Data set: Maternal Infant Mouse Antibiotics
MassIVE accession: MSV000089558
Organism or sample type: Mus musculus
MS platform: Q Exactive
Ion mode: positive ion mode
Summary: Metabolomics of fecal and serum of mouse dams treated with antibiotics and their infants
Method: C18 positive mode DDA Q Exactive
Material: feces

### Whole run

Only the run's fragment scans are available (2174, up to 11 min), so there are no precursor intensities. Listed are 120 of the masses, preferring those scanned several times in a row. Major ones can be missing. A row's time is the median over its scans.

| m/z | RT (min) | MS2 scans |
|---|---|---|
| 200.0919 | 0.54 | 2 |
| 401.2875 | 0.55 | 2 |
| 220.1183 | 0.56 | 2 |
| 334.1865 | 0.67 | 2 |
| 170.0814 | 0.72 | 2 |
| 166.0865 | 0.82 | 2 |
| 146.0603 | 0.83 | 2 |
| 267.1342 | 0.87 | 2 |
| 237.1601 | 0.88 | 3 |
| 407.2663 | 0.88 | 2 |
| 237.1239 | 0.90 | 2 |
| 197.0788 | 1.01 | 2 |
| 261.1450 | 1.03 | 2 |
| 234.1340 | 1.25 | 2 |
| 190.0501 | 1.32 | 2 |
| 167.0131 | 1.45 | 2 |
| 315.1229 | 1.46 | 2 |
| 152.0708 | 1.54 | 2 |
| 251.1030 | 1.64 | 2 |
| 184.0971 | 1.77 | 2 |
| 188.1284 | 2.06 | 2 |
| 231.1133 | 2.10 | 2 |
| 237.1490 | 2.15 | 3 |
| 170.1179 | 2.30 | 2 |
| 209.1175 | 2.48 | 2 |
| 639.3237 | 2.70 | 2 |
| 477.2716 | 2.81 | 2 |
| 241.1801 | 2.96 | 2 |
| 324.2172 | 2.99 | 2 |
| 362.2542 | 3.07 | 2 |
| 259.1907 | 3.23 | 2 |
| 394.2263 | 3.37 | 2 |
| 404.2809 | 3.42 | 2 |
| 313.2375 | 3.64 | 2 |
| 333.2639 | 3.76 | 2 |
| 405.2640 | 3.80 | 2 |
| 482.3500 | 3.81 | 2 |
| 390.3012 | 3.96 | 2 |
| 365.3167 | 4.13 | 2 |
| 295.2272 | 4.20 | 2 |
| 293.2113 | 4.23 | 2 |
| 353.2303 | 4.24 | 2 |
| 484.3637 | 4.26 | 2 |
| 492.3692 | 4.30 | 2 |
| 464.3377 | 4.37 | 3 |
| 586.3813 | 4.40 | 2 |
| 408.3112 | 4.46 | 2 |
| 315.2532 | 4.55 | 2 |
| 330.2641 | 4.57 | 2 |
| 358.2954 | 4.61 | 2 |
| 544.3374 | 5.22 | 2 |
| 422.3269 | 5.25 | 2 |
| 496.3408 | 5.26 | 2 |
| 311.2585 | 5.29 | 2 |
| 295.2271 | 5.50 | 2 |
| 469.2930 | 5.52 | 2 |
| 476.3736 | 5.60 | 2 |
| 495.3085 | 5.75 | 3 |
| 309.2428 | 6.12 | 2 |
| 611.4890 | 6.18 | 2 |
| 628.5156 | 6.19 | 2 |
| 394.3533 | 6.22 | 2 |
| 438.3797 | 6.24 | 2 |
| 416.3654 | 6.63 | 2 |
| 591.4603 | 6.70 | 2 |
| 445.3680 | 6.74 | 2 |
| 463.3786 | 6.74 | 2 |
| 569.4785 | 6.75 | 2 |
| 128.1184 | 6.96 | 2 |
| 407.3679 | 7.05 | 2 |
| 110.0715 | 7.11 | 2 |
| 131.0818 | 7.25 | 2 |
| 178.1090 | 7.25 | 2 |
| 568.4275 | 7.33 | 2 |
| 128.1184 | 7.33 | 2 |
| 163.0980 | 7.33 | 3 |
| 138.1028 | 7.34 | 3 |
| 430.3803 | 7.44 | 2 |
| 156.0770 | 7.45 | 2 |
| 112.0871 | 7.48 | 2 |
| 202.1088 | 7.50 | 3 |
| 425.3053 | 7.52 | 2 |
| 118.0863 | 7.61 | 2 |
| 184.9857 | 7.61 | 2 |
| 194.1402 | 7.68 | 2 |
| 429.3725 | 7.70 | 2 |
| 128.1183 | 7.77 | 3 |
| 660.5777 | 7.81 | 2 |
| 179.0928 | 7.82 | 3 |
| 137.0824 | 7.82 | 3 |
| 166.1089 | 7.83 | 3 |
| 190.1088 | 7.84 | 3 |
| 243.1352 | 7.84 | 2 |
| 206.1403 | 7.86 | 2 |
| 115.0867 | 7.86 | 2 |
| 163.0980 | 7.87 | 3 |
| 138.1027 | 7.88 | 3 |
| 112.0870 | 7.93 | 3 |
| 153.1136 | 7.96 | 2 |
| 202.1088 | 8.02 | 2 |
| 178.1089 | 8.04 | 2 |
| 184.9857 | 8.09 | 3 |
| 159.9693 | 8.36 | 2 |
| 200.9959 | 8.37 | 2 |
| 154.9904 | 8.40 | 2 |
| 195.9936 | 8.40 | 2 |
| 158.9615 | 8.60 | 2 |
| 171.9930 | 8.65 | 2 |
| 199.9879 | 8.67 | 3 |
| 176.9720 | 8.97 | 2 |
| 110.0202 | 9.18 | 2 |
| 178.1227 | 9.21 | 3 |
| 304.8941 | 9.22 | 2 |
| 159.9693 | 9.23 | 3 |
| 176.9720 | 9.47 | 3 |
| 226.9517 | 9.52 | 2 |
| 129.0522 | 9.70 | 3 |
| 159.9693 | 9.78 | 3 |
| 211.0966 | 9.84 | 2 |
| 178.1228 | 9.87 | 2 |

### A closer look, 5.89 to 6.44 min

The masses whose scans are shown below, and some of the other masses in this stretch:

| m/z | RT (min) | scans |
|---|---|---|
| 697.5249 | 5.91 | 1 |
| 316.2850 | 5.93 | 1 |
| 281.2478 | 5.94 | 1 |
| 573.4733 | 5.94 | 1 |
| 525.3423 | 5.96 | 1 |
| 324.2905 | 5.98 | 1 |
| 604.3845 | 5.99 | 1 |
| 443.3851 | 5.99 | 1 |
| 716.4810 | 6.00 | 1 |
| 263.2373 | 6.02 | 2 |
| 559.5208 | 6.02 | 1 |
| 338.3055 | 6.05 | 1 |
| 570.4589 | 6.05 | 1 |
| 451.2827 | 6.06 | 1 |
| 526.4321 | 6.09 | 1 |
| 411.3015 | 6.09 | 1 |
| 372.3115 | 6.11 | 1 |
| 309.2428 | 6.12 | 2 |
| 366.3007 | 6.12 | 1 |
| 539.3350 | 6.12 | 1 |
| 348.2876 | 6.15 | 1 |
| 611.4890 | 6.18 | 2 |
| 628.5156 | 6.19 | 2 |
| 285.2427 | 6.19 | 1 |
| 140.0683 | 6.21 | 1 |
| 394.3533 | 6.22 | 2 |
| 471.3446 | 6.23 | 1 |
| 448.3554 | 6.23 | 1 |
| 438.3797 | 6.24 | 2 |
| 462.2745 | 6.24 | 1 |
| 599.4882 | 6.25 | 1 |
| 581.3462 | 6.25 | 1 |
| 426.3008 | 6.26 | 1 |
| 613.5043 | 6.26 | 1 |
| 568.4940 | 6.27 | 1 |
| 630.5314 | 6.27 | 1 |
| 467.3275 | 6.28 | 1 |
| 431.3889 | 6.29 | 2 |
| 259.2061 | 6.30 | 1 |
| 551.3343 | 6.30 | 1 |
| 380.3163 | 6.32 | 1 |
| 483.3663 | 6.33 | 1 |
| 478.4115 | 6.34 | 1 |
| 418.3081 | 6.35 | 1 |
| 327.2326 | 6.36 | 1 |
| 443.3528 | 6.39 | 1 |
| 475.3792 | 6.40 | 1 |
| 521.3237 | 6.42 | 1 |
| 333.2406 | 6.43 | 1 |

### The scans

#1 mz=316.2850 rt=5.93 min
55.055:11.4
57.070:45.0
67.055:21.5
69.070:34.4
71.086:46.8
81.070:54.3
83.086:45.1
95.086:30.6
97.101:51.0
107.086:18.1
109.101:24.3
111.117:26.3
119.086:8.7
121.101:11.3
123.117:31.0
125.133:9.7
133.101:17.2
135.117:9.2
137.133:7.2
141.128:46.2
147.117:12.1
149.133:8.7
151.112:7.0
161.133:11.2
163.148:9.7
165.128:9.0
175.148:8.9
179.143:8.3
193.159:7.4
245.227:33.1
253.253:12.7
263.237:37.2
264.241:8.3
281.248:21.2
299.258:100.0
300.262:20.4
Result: Level 3: related to the [M+NH4]+ ion of Neodihydroprotolichesterinic acid, CC1C(=O)OC(CCCCCCCCCC(C)(C)C)C1C(=O)O, with -CO (-27.9949 Da). Ion C18H38NO3+, neutral C18H34O3. The formula is firmer than the structure.
Annotated peaks:
55.055 = C4H7+
57.070 = C4H9+
67.055 = C5H7+
69.070 = C5H9+
71.086 = C5H11+
81.070 = C6H9+
83.086 = C6H11+
95.086 = C7H11+
97.101 = C7H13+
107.086 = C8H11+
109.101 = C8H13+
111.117 = C8H15+
119.086 = C9H11+
123.117 = C9H15+
137.133 = C10H17+
147.117 = C11H15+
149.133 = C11H17+
151.112 = C10H15O+
161.133 = C12H17+
163.148 = C12H19+
245.227 = C18H29+
253.253 = C17H33O+ (loss of CH5NO2)
263.237 = C18H31O+ (loss of 2 H2O + NH3)
281.248 = C18H33O2+ (loss of H2O + NH3)
299.258 = C18H35O3+ (loss of NH3)

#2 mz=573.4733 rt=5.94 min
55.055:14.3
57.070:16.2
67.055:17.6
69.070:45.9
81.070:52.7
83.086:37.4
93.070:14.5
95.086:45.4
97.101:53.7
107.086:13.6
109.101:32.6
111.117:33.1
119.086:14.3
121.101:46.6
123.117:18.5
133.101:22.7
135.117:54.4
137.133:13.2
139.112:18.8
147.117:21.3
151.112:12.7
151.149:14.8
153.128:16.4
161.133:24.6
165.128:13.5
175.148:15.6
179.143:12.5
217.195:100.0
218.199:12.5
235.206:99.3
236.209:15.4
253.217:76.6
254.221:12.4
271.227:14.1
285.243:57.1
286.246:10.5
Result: Ion C33H65O7+, likely [M+H]+ of C33H64O7; structure open.
Annotated peaks:
55.055 = C4H7+
57.070 = C4H9+
67.055 = C5H7+
69.070 = C5H9+
81.070 = C6H9+
83.086 = C6H11+
93.070 = C7H9+
95.086 = C7H11+
97.101 = C7H13+
107.086 = C8H11+
109.101 = C8H13+
111.117 = C8H15+
119.086 = C9H11+
123.117 = C9H15+
137.133 = C10H17+
139.112 = C9H15O+
147.117 = C11H15+
151.112 = C10H15O+
151.149 = C11H19+
153.128 = C10H17O+
161.133 = C12H17+
165.128 = C11H17O+
175.148 = C13H19+
179.143 = C12H19O+
217.195 = C16H25+
235.206 = C16H27O+
253.217 = C16H29O2+
271.227 = C16H31O3+
285.243 = C17H33O3+

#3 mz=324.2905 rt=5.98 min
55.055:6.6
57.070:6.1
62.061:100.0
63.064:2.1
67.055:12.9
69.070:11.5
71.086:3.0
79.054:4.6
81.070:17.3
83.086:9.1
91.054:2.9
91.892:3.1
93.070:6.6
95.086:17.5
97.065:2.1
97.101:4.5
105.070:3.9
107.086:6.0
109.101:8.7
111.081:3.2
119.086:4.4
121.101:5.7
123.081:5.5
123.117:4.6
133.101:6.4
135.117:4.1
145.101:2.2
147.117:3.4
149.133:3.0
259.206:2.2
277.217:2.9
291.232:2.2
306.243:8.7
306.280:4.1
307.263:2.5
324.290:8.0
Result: [M+H]+ of NAE 18:2, C20H37NO2.
Annotated peaks:
55.055 = C4H7+
57.070 = C4H9+
62.061 = C2H8NO+
67.055 = C5H7+
69.070 = C5H9+
79.054 = C6H7+
81.070 = C6H9+
83.086 = C6H11+
93.070 = C7H9+
95.086 = C7H11+
97.101 = C7H13+
107.086 = C8H11+
109.101 = C8H13+
119.086 = C9H11+
123.081 = C8H11O+
123.117 = C9H15+
306.280 = C20H36NO+ (loss of H2O)
324.290 = C20H38NO2+ precursor

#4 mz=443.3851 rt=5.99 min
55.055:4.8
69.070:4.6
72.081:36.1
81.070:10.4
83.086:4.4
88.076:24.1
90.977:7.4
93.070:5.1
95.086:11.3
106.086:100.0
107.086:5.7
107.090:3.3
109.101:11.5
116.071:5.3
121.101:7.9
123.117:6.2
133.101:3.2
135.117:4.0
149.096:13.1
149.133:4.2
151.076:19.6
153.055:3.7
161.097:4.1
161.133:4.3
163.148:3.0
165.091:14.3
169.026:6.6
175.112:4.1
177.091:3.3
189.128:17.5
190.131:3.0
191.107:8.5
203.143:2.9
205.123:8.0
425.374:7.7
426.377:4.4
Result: Formula only (level 4): C25H50N2O4, [M+H]+.
Annotated peaks:
55.055 = C4H7+
69.070 = C5H9+
72.081 = C4H10N+
81.070 = C6H9+
83.086 = C6H11+
88.076 = C4H10NO+
93.070 = C7H9+
95.086 = C7H11+
106.086 = C4H12NO2+
107.086 = C8H11+
109.101 = C8H13+
116.071 = C5H10NO2+
123.117 = C9H15+
149.096 = C10H13O+
149.133 = C11H17+
151.076 = C9H11O2+
161.097 = C11H13O+
161.133 = C12H17+
165.091 = C10H13O2+
175.112 = C12H15O+
189.128 = C13H17O+
191.107 = C12H15O2+
205.123 = C13H17O2+
425.374 = C25H49N2O3+ (loss of H2O)

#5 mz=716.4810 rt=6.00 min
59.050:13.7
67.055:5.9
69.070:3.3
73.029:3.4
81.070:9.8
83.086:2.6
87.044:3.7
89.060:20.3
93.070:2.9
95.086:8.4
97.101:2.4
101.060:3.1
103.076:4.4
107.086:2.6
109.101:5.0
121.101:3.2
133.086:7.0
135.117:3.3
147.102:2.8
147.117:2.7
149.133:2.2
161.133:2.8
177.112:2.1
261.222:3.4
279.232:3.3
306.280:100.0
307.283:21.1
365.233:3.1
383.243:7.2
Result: Low-mass fragments fit 95.086 C7H11+, 89.060 C4H9O2+, 81.070 C6H9+, 67.055 C5H7+, 59.050 C3H7O+. Commonly read as 89.060 (polyethylene glycol unit), though other structures fit.

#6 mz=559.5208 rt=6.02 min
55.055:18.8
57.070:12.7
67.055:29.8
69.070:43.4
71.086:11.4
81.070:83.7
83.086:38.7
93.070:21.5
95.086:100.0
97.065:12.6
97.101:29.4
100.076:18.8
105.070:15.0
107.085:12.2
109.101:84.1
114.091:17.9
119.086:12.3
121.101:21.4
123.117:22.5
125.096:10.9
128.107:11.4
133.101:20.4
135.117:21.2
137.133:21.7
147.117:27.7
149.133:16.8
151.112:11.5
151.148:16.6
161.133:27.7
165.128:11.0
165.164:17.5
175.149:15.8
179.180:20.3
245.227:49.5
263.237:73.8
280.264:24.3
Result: Ion formula C36H67N2O2+; adduct and structure open.
Annotated peaks:
55.055 = C4H7+
57.070 = C4H9+
67.055 = C5H7+
69.070 = C5H9+
71.086 = C5H11+
81.070 = C6H9+
83.086 = C6H11+
93.070 = C7H9+
95.086 = C7H11+
97.065 = C6H9O+
97.101 = C7H13+
100.076 = C5H10NO+
105.070 = C8H9+
107.085 = C8H11+
109.101 = C8H13+
114.091 = C6H12NO+
119.086 = C9H11+
123.117 = C9H15+
125.096 = C8H13O+
128.107 = C7H14NO+
137.133 = C10H17+
147.117 = C11H15+
149.133 = C11H17+
151.112 = C10H15O+
151.148 = C11H19+
161.133 = C12H17+
165.128 = C11H17O+
165.164 = C12H21+
175.149 = C13H19+
179.180 = C13H23+
245.227 = C18H29+
263.237 = C18H31O+
280.264 = C18H34NO+

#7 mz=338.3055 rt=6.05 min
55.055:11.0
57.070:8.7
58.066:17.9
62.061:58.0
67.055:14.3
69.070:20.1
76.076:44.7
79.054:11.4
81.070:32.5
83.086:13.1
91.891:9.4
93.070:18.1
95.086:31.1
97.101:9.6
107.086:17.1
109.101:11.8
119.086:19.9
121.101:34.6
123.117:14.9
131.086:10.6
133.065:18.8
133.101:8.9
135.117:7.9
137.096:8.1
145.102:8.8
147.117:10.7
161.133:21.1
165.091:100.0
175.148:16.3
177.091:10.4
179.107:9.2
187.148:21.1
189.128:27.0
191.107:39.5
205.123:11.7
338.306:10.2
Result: Lipid: NAE 19:2 (C21H39NO2, [M+H]+).
Annotated peaks:
55.055 = C4H7+
57.070 = C4H9+
58.066 = C3H8N+
62.061 = C2H8NO+
67.055 = C5H7+
69.070 = C5H9+
76.076 = C3H10NO+
79.054 = C6H7+
81.070 = C6H9+
83.086 = C6H11+
93.070 = C7H9+
95.086 = C7H11+
97.101 = C7H13+
107.086 = C8H11+
109.101 = C8H13+
119.086 = C9H11+
123.117 = C9H15+
131.086 = C10H11+
133.065 = C9H9O+
137.096 = C9H13O+
145.102 = C11H13+
147.117 = C11H15+
161.133 = C12H17+
165.091 = C10H13O2+
175.148 = C13H19+
179.107 = C11H15O2+
338.306 = C21H40NO2+ precursor

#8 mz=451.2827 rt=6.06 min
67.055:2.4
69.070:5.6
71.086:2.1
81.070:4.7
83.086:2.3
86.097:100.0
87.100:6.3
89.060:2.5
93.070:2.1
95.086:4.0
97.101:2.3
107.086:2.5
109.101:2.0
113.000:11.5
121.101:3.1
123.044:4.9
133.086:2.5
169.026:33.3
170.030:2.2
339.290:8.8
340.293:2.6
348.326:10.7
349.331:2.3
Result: Low-mass fragments fit 86.097 C5H12N+, 69.070 C5H9+. Commonly read as 86.097 (leucine or isoleucine immonium), though other structures fit.

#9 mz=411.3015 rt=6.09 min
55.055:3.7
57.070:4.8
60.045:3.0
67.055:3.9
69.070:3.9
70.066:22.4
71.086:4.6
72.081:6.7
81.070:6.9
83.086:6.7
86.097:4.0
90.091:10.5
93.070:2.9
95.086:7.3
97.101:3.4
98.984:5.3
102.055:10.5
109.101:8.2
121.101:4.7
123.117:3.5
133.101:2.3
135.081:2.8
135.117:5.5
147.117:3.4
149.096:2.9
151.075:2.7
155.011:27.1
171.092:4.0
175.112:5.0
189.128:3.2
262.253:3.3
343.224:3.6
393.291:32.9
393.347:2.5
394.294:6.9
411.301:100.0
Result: Losses from the precursor: H2O to 393.291. Low-mass fragments fit 171.092 C11H11N2+, 149.096 C10H13O+, 147.117 C11H15+, 135.081 C9H11O+, 123.117 C9H15+, 109.101 C8H13+, 102.055 C4H8NO2+, 97.101 C7H13+, 95.086 C7H11+, 93.070 C7H9+, 90.091 C4H12NO+, 86.097 C5H12N+, 83.086 C6H11+, 81.070 C6H9+, 72.081 C4H10N+, 71.086 C5H11+, 70.066 C4H8N+, 69.070 C5H9+, 67.055 C5H7+, 60.045 C2H6NO+, 57.070 C4H9+, 55.055 C4H7+. Commonly read as 70.066 (proline immonium), though other structures fit.

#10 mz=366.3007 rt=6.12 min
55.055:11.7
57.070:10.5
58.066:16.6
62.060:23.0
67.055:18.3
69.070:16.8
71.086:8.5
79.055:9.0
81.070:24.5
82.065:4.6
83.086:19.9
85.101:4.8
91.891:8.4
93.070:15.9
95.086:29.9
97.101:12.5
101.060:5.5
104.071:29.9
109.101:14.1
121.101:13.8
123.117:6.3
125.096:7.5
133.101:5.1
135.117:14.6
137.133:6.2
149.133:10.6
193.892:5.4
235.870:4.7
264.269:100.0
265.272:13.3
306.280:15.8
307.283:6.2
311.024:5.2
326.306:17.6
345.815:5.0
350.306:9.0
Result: Ion formula C22H40NO3+; adduct and structure open.
Ranked candidates for C22H41NO4 [M+H-H2O]+:
0.09 [(E,2S,3R)-2-acetamido-3-hydroxyoctadec-4-enyl] acetate, CCCCCCCCCCCCCC=CC(O)C(COC(C)=O)NC(C)=O
0.07 [(E)-2-acetamido-1-hydroxyoctadec-4-en-3-yl] acetate, CCCCCCCCCCCCCC=CC(OC(C)=O)C(CO)NC(C)=O
0.84 none of these
Annotated peaks:
55.055 = C4H7+
57.070 = C4H9+
58.066 = C3H8N+
62.060 = C2H8NO+
67.055 = C5H7+
69.070 = C5H9+
71.086 = C5H11+
79.055 = C6H7+
81.070 = C6H9+
82.065 = C5H8N+
83.086 = C6H11+
85.101 = C6H13+
93.070 = C7H9+
95.086 = C7H11+
97.101 = C7H13+
101.060 = C5H9O2+
104.071 = C4H10NO2+
109.101 = C8H13+
123.117 = C9H15+
125.096 = C8H13O+
137.133 = C10H17+
149.133 = C11H17+
264.269 = C18H34N+
306.280 = C20H36NO+ (loss of C2H4O2)

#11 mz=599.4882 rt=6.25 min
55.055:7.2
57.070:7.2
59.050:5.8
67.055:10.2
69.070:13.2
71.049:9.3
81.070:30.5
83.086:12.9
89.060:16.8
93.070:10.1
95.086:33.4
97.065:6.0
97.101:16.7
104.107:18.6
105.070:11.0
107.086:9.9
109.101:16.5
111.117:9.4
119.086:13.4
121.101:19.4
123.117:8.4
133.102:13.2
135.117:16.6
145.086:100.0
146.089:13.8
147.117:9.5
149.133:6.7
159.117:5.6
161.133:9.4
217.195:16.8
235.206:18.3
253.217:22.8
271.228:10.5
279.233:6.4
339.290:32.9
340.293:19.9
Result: Tentative composition C35H67O7+. This ion alone may not settle the call.
Annotated peaks:
55.055 = C4H7+
57.070 = C4H9+
59.050 = C3H7O+
67.055 = C5H7+
69.070 = C5H9+
71.049 = C4H7O+
81.070 = C6H9+
83.086 = C6H11+
93.070 = C7H9+
95.086 = C7H11+
97.065 = C6H9O+
97.101 = C7H13+
105.070 = C8H9+
107.086 = C8H11+
109.101 = C8H13+
111.117 = C8H15+
119.086 = C9H11+
123.117 = C9H15+
145.086 = C7H13O3+
147.117 = C11H15+
149.133 = C11H17+
159.117 = C12H15+
161.133 = C12H17+
217.195 = C16H25+
235.206 = C16H27O+
253.217 = C16H29O2+
271.228 = C16H31O3+
279.233 = C18H31O2+
339.290 = C21H39O3+

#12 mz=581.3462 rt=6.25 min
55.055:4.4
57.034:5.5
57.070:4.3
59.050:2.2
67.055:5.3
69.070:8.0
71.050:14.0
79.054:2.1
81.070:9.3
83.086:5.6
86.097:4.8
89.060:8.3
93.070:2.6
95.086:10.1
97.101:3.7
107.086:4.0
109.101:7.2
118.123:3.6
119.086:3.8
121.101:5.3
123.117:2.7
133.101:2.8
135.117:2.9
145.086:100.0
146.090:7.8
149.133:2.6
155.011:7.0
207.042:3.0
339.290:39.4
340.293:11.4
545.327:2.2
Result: Ion C28H54O10P+, likely [M+H]+ of C28H53O10P; structure open.
Annotated peaks:
55.055 = C4H7+
57.034 = C3H5O+
57.070 = C4H9+
67.055 = C5H7+
69.070 = C5H9+
71.050 = C4H7O+
81.070 = C6H9+
83.086 = C6H11+
89.060 = C4H9O2+
95.086 = C7H11+
107.086 = C8H11+
109.101 = C8H13+
145.086 = C7H13O3+
155.011 = C3H8O5P+
339.290 = C21H39O3+

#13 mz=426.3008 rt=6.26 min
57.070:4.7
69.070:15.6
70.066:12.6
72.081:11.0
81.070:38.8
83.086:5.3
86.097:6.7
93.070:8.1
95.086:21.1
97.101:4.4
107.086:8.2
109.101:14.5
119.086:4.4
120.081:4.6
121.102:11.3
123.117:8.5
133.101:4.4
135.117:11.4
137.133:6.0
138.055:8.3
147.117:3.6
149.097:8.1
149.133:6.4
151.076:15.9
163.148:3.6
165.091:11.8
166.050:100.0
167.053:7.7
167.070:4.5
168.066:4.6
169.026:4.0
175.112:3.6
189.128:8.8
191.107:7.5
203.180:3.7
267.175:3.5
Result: Tentative composition C27H40NO3+.
Annotated peaks:
57.070 = C4H9+
69.070 = C5H9+
70.066 = C4H8N+
72.081 = C4H10N+
81.070 = C6H9+
83.086 = C6H11+
86.097 = C5H12N+
93.070 = C7H9+
95.086 = C7H11+
97.101 = C7H13+
107.086 = C8H11+
109.101 = C8H13+
119.086 = C9H11+
120.081 = C8H10N+
123.117 = C9H15+
137.133 = C10H17+
138.055 = C7H8NO2+
149.097 = C10H13O+
149.133 = C11H17+
151.076 = C9H11O2+
165.091 = C10H13O2+
166.050 = C8H8NO3+
167.070 = C9H11O3+
168.066 = C8H10NO3+
189.128 = C13H17O+
191.107 = C12H15O2+

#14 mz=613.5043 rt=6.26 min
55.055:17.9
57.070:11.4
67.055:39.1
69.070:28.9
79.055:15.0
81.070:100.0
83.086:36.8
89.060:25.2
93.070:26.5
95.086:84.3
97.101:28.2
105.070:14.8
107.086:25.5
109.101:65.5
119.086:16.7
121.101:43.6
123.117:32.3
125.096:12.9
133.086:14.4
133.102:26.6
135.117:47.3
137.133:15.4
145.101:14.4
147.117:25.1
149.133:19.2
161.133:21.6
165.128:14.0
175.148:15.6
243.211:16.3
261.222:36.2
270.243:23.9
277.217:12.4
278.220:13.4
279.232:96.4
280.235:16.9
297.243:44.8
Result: Tentative composition C36H69O7+.
Annotated peaks:
55.055 = C4H7+
57.070 = C4H9+
67.055 = C5H7+
69.070 = C5H9+
79.055 = C6H7+
81.070 = C6H9+
83.086 = C6H11+
93.070 = C7H9+
95.086 = C7H11+
97.101 = C7H13+
105.070 = C8H9+
107.086 = C8H11+
109.101 = C8H13+
119.086 = C9H11+
123.117 = C9H15+
125.096 = C8H13O+
137.133 = C10H17+
145.101 = C11H13+
147.117 = C11H15+
149.133 = C11H17+
161.133 = C12H17+
165.128 = C11H17O+
175.148 = C13H19+
243.211 = C18H27+
261.222 = C18H29O+
277.217 = C18H29O2+
279.232 = C18H31O2+
297.243 = C18H33O3+

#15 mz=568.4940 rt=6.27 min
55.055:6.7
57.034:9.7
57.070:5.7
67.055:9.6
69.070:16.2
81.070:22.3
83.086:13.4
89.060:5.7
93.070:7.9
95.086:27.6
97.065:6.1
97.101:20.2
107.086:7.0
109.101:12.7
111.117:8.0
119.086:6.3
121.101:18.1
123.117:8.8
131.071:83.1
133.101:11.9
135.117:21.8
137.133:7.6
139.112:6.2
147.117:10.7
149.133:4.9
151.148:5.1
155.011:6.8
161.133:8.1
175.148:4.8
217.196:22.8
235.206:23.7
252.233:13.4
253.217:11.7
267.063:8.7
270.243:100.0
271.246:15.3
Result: Tentative composition C34H66NO5+. Likely class: Glycerolipids.
Annotated peaks:
55.055 = C4H7+
57.034 = C3H5O+
57.070 = C4H9+
67.055 = C5H7+
69.070 = C5H9+
81.070 = C6H9+
83.086 = C6H11+
93.070 = C7H9+
95.086 = C7H11+
97.065 = C6H9O+
97.101 = C7H13+
107.086 = C8H11+
109.101 = C8H13+
111.117 = C8H15+
119.086 = C9H11+
123.117 = C9H15+
131.071 = C6H11O3+
137.133 = C10H17+
139.112 = C9H15O+
147.117 = C11H15+
149.133 = C11H17+
151.148 = C11H19+
161.133 = C12H17+
175.148 = C13H19+
217.196 = C16H25+
235.206 = C16H27O+
252.233 = C16H30NO+
253.217 = C16H29O2+
270.243 = C16H32NO2+

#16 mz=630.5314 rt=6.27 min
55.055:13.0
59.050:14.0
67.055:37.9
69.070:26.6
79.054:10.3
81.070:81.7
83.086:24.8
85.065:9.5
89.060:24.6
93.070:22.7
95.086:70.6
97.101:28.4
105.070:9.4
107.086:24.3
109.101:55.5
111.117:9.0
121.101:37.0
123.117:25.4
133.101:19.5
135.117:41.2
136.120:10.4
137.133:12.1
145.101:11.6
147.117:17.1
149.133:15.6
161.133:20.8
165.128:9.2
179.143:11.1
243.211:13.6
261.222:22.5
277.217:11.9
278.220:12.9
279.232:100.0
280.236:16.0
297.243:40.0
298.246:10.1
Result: Ion formula C36H72NO7+; adduct and structure open.
Annotated peaks:
55.055 = C4H7+
59.050 = C3H7O+
67.055 = C5H7+
69.070 = C5H9+
79.054 = C6H7+
81.070 = C6H9+
83.086 = C6H11+
85.065 = C5H9O+
93.070 = C7H9+
95.086 = C7H11+
97.101 = C7H13+
105.070 = C8H9+
107.086 = C8H11+
109.101 = C8H13+
111.117 = C8H15+
123.117 = C9H15+
137.133 = C10H17+
145.101 = C11H13+
147.117 = C11H15+
149.133 = C11H17+
161.133 = C12H17+
165.128 = C11H17O+
179.143 = C12H19O+
243.211 = C18H27+
261.222 = C18H29O+
277.217 = C18H29O2+
279.232 = C18H31O2+
297.243 = C18H33O3+

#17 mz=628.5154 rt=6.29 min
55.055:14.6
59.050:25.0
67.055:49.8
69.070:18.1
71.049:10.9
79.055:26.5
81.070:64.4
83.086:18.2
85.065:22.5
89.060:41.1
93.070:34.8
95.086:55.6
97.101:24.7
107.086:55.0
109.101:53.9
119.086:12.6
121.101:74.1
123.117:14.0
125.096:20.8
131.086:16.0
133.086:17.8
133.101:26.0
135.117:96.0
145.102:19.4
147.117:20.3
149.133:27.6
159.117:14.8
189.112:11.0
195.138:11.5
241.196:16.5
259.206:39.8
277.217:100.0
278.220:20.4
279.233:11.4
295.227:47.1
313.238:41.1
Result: Ion C36H70NO7+, likely [M+NH4]+ of C36H66O7; structure open.
Ranked candidates for C36H66O7 [M+NH4]+:
0.07 CCCCCC=CCC(O)C(O)CCCCCCCC(=O)OC(CCCCCCCC(=O)O)C(O)CC=CCCCCC (in silico)
0.06 CCCCCC=CCC(O)C(O)CCCCCCCC(=O)OC(CC=CCCCCC)C(O)CCCCCCCC(=O)O (in silico)
0.87 none of these
Annotated peaks:
55.055 = C4H7+
59.050 = C3H7O+
67.055 = C5H7+
69.070 = C5H9+
71.049 = C4H7O+
79.055 = C6H7+
81.070 = C6H9+
83.086 = C6H11+
85.065 = C5H9O+
93.070 = C7H9+
95.086 = C7H11+
97.101 = C7H13+
107.086 = C8H11+
109.101 = C8H13+
119.086 = C9H11+
123.117 = C9H15+
125.096 = C8H13O+
131.086 = C10H11+
145.102 = C11H13+
147.117 = C11H15+
149.133 = C11H17+
159.117 = C12H15+
189.112 = C9H17O4+
195.138 = C12H19O2+
241.196 = C18H25+
259.206 = C18H27O+
277.217 = C18H29O2+
279.233 = C18H31O2+
295.227 = C18H31O3+
313.238 = C18H33O4+

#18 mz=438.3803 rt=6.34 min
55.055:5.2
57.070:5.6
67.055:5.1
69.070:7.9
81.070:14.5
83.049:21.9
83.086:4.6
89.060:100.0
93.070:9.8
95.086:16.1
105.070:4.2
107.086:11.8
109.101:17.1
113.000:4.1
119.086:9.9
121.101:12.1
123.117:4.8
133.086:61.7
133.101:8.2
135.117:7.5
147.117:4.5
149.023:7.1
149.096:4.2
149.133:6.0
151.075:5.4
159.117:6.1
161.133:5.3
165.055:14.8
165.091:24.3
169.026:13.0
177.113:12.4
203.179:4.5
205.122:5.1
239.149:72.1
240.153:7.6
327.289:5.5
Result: Ion C23H52NO6+, likely [M+NH4]+ of C23H48O6; structure open. A better scan would help confirm this.
Ranked candidates for C23H48O6 [M+NH4]+:
0.29 2-[2-[2-[2-(2-tridecoxyethoxy)ethoxy]ethoxy]ethoxy]ethanol, CCCCCCCCCCCCCOCCOCCOCCOCCOCCO
0.71 none of these
Annotated peaks:
55.055 = C4H7+
57.070 = C4H9+
67.055 = C5H7+
69.070 = C5H9+
81.070 = C6H9+
83.049 = C5H7O+
83.086 = C6H11+
93.070 = C7H9+
95.086 = C7H11+
105.070 = C8H9+
107.086 = C8H11+
109.101 = C8H13+
119.086 = C9H11+
123.117 = C9H15+
147.117 = C11H15+
149.096 = C10H13O+
149.133 = C11H17+
151.075 = C9H11O2+
159.117 = C12H15+
161.133 = C12H17+
165.091 = C10H13O2+
203.179 = C15H23+
239.149 = C10H23O6+
327.289 = C20H39O3+

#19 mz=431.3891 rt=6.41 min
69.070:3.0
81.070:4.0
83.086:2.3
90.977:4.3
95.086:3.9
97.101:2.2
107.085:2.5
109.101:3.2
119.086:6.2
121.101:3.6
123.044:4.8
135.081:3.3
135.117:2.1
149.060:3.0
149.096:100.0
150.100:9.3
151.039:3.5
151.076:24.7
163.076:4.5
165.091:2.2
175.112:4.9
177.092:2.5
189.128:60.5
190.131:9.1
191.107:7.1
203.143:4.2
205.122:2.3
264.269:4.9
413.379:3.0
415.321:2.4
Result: Ion formula C29H51O2+; adduct and structure open. Likely class: Prenol lipids.
Annotated peaks:
81.070 = C6H9+
119.086 = C9H11+
123.044 = C7H7O2+
149.096 = C10H13O+
151.076 = C9H11O2+
163.076 = C10H11O2+
175.112 = C12H15O+
189.128 = C13H17O+
191.107 = C12H15O2+
203.143 = C14H19O+

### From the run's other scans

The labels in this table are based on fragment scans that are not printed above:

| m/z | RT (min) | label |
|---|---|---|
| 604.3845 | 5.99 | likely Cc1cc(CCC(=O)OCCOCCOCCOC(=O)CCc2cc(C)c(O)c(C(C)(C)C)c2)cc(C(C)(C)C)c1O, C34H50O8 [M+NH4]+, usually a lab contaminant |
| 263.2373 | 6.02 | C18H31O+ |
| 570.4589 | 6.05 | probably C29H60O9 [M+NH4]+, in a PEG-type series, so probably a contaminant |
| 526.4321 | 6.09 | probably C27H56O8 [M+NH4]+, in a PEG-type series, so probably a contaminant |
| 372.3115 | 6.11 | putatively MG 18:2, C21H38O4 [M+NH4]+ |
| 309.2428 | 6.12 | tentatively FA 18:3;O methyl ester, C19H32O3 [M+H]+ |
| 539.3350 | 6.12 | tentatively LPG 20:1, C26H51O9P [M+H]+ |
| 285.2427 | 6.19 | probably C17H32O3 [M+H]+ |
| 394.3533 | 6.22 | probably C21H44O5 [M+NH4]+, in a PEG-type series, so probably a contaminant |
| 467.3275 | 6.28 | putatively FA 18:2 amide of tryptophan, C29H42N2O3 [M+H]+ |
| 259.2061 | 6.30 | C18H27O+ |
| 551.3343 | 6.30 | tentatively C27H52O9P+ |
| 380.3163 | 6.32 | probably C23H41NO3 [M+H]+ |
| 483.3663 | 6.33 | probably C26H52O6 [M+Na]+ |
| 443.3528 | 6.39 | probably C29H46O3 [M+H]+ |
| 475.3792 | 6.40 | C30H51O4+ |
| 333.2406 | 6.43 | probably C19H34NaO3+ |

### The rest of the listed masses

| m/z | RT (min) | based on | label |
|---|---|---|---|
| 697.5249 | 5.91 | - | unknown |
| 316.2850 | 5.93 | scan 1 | probably C18H34O3 [M+NH4]+ |
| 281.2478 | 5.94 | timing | probably [M+H-H2O]+ of the molecule that gives 316.2850 (C18H34O3) |
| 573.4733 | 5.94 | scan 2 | probably C33H64O7 [M+H]+ |
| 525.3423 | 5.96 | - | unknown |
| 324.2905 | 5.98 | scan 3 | NAE 18:2, C20H37NO2 [M+H]+ |
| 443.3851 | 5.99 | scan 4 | probably C25H50N2O4 [M+H]+ |
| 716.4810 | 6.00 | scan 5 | unknown |
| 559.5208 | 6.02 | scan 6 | C36H67N2O2+ |
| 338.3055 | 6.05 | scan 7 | NAE 19:2, C21H39NO2 [M+H]+ |
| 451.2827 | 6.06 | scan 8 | unknown |
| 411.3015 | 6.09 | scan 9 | unknown |
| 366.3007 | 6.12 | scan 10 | C22H40NO3+ |
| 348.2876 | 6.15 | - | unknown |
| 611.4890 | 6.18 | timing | probably [M+H]+ of the molecule that gives 628.5156 (C36H66O7) |
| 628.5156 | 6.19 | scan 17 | probably C36H66O7 [M+NH4]+ |
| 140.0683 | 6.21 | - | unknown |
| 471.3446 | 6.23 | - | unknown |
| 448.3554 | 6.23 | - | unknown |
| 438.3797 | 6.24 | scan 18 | probably C23H48O6 [M+NH4]+, in a PEG-type series, so probably a contaminant |
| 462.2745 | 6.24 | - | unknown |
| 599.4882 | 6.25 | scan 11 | tentatively C35H67O7+ |
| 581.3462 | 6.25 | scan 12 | probably C28H53O10P [M+H]+ |
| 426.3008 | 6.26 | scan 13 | tentatively C27H40NO3+ |
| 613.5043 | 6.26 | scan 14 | tentatively C36H69O7+ |
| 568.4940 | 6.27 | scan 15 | tentatively C34H66NO5+ |
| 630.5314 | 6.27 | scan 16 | C36H72NO7+ |
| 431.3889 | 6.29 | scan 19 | C29H51O2+ |
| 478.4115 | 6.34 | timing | probably [M+NH4]+ of the molecule that gives 483.3663 (C26H52O6) |
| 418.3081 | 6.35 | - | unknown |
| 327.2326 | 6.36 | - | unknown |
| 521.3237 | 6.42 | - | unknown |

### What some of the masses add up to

- At 5.93 min, 2 masses probably come from one molecule, C18H34O3: 316.2850 [M+NH4]+ and 281.2478 [M+H-H2O]+.
- At 6.19 min, 2 masses probably come from one molecule, C36H66O7: 628.5156 [M+NH4]+ and 611.4890 [M+H]+.
- At 6.33 min, 2 masses probably come from one molecule, C26H52O6: 483.3663 [M+Na]+ and 478.4115 [M+NH4]+.